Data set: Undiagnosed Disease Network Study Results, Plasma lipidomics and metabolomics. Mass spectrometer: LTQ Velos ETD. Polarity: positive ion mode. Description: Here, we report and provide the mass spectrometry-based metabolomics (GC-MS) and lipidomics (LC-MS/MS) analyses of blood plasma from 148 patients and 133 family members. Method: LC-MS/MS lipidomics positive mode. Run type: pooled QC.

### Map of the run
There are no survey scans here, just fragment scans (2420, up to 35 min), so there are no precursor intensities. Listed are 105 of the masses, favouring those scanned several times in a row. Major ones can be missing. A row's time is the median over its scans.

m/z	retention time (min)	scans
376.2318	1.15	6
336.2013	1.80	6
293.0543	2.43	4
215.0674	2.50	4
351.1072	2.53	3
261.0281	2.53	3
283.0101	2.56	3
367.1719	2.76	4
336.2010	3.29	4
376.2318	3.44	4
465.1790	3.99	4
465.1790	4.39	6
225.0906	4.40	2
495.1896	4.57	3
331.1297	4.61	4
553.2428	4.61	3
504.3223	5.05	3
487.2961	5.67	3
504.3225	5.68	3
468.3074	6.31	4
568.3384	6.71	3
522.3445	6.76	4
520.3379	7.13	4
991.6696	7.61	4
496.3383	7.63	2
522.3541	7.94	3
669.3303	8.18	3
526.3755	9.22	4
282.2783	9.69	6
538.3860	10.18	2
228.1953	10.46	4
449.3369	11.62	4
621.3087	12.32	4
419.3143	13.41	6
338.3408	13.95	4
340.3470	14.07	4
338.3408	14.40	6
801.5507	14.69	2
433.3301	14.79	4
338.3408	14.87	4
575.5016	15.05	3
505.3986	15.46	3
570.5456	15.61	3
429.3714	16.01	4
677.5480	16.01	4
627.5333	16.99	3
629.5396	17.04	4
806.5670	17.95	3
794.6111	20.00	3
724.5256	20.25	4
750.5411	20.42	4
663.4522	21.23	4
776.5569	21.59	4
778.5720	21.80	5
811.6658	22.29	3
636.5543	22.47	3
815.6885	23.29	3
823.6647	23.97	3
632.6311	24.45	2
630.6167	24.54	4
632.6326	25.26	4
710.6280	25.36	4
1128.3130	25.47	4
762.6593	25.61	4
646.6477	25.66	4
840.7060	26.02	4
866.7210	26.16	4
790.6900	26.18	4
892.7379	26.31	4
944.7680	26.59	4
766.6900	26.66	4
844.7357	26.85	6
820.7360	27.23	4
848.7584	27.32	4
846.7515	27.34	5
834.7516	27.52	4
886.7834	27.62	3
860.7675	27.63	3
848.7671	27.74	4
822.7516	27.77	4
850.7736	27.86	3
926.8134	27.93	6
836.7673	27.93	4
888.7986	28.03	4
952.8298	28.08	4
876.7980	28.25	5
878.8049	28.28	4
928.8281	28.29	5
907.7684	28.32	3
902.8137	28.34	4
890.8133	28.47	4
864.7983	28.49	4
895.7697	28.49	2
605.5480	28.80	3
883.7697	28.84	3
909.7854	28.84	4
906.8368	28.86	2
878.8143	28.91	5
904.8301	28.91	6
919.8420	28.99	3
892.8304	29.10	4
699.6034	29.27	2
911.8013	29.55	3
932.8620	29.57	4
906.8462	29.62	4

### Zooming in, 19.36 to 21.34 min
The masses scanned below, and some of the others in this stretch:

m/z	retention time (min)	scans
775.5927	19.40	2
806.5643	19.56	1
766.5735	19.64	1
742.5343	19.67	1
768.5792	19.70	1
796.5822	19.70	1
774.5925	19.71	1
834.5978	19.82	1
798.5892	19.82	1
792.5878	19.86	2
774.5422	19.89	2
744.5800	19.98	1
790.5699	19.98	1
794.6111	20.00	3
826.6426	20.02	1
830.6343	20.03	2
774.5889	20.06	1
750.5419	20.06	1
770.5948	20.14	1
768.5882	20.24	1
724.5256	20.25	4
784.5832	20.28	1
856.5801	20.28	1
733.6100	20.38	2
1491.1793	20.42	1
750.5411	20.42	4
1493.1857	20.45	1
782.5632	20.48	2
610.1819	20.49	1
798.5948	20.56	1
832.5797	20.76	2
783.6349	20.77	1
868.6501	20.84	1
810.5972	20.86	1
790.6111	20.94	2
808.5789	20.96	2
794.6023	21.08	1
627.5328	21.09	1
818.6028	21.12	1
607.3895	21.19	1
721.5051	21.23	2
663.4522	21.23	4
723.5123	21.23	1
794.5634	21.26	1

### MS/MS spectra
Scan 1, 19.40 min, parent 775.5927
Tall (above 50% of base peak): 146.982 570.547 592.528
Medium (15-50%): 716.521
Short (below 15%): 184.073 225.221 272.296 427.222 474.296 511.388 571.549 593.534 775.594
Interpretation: Ion formula probably C42H84N2O8P+. (p = 0.78). Class: Glycerophospholipids. This scan alone may not settle the call.
Peak formulas, by exact mass: 775.594 precursor | 716.521 C39H75NO8P+ (loss of C3H9N) | 592.528 C37H70NO4+ (loss of C5H14NO4P) | 474.296 C24H45NO6P+ | 184.073 C5H15NO4P+

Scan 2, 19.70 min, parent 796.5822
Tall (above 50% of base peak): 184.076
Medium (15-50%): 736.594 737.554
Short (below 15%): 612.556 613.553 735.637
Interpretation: Ion formula probably C45H83NO8P+.
Peak formulas, by exact mass: 184.076 C12H10NO+

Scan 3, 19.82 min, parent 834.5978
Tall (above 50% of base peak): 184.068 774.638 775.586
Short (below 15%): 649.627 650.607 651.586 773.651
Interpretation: Likely formula C48H84NO8P ([M+H]+, ion C48H85NO8P+). Much of the strong signal is not assigned to this ion.

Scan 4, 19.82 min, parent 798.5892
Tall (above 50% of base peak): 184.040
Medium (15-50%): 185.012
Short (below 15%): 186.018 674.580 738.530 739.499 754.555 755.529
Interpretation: Ion formula probably C45H83NO8P+. The selected precursor is its M+2 isotope peak.

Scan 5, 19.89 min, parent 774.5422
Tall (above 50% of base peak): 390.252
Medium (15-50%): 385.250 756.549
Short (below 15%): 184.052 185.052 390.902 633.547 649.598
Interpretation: Ion formula probably C45H77NO7P+. This scan alone may not settle the call. (p = 0.79).
Peak formulas, by exact mass: 385.250 C21H38O4P+

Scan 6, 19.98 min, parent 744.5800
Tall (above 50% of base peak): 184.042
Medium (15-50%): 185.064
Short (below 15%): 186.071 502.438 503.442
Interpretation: Ion formula probably C42H81NO7P+. The selected precursor is its M+2 isotope peak.

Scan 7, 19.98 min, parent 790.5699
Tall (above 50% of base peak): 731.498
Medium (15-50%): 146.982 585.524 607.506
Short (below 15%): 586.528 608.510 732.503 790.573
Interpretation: Likely formula C44H82NO7P ([M+Na]+, ion C44H82NNaO7P+). (p = 0.74). Class: Glycerophospholipids.
Peak formulas, by exact mass: 790.573 precursor | 731.498 C41H73NaO7P+ (loss of C3H9N) | 585.524 C39H69O3+ | 146.982 C2H5NaO4P+

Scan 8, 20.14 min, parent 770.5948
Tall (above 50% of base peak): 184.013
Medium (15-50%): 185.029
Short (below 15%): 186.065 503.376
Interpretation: Ion formula probably C44H83NO7P+. The selected precursor is its M+2 isotope peak. (p = 0.59)

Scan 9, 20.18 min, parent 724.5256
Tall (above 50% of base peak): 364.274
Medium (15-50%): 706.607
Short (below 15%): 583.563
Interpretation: Probably PE 36:3, C41H76NO8P, as [M+H-H2O]+. (p = 0.78)

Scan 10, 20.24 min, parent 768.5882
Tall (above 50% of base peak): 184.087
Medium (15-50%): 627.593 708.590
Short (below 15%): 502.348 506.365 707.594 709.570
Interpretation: Ion formula probably C44H83NO7P+. (p = 0.78). Class: Glycerophospholipids. This scan alone may not settle the call.
Peak formulas, by exact mass: 184.087 C13H12O+•

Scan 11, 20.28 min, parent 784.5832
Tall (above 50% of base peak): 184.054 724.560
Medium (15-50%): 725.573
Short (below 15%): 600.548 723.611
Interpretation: Ion formula probably C44H83NO8P+. This scan alone may not settle the call.

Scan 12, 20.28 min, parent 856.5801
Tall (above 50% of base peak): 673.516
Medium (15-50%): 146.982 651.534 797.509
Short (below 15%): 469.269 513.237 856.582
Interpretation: A weak lead: PC 40:6, C48H84NO8P, [M+Na]+. (p = 0.61).
Peak formulas, by exact mass: 856.582 precursor | 797.509 C45H75NaO8P+ (loss of C3H9N) | 651.534 C43H71O4+ | 146.982 C2H5NaO4P+

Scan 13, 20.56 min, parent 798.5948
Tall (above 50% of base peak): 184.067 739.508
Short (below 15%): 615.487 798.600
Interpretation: Ion formula probably C45H85NO8P+. This scan alone may not settle the call.

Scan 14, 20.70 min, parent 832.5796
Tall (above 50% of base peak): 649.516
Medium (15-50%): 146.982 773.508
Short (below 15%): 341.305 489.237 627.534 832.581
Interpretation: A weak lead: PC 38:4, C46H84NO8P, [M+Na]+. (p = 0.50).
Peak formulas, by exact mass: 832.581 precursor | 773.508 C43H75NaO8P+ (loss of C3H9N) | 627.534 C41H71O4+ | 489.237 C25H39NaO6P+ | 341.305 C21H41O3+ | 146.982 C2H5NaO4P+

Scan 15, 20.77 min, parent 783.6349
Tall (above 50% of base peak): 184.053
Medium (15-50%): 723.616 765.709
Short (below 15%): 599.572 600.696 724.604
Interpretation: Ion formula probably C45H88N2O6P+. This scan alone may not settle the call.

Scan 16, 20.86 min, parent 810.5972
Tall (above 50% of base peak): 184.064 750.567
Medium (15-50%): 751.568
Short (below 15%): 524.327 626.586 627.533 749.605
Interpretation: Ion formula probably C46H85NO8P+.

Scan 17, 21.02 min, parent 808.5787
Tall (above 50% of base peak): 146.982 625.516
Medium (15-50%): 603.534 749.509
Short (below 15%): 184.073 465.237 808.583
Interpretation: Likely formula C44H84NO8P ([M+Na]+, ion C44H84NNaO8P+). (p = 0.70). Class: Glycerophospholipids.
Peak formulas, by exact mass: 808.583 precursor | 749.509 C41H75NaO8P+ (loss of C3H9N) | 603.534 C39H71O4+ | 465.237 C23H39NaO6P+ | 146.982 C2H5NaO4P+

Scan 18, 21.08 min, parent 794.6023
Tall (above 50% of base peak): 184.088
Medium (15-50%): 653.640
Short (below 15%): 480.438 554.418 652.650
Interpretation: Likely formula C46H84NO7P ([M+H]+, ion C46H85NO7P+). This scan alone may not settle the call. (p = 0.76).
Peak formulas, by exact mass: 554.418 C28H61NO7P+

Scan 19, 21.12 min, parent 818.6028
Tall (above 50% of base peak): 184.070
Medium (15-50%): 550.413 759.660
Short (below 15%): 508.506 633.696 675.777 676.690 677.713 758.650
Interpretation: Ion formula probably C48H85NO7P+.

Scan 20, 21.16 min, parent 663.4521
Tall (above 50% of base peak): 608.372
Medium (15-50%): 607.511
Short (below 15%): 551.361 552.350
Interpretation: Ion formula C42H64O4P+; adduct and structure open. This scan alone may not settle the call. Much of the strong signal is not assigned to this ion.

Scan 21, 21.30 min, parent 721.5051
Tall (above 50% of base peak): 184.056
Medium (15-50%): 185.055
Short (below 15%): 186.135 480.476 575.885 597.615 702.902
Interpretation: Ion formula probably C38H73O12+. This scan alone may not settle the call.

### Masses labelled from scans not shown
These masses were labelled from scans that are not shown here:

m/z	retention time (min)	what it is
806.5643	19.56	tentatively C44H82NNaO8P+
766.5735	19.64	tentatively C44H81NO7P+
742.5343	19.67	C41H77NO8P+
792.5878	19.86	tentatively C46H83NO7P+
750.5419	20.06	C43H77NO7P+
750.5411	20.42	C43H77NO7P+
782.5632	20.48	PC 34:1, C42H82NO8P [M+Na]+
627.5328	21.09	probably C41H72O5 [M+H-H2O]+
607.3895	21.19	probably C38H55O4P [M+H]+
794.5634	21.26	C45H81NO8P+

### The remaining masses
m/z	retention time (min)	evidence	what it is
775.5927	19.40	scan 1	tentatively C42H84N2O8P+
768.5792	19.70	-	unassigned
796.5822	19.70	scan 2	tentatively C45H83NO8P+
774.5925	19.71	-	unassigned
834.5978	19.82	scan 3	probably C48H84NO8P [M+H]+ (the spectrum may be mixed)
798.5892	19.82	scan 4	perhaps an isotope peak of C45H83NO8P+
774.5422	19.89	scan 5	tentatively C45H77NO7P+
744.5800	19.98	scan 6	perhaps an isotope peak of C42H81NO7P+
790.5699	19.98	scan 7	probably C44H82NO7P [M+Na]+
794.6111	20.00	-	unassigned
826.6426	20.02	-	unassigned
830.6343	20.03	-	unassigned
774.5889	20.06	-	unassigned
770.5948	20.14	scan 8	perhaps an isotope peak of C44H83NO7P+
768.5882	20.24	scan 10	tentatively C44H83NO7P+
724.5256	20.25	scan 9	likely PE 36:3, C41H76NO8P [M+H-H2O]+
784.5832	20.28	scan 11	tentatively C44H83NO8P+
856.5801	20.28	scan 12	tentatively PC 40:6, C48H84NO8P [M+Na]+
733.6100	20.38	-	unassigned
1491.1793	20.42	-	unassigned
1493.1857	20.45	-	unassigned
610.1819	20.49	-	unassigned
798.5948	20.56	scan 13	tentatively C45H85NO8P+
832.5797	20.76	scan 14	tentatively PC 38:4, C46H84NO8P [M+Na]+
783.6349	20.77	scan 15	tentatively C45H88N2O6P+
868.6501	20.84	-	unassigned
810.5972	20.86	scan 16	tentatively C46H85NO8P+
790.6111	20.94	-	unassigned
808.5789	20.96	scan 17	probably C44H84NO8P [M+Na]+
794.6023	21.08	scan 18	probably C46H84NO7P [M+H]+
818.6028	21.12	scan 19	tentatively C48H85NO7P+
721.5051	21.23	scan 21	tentatively C38H73O12+
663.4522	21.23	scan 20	probably C42H64O4P+ (the spectrum may be mixed)
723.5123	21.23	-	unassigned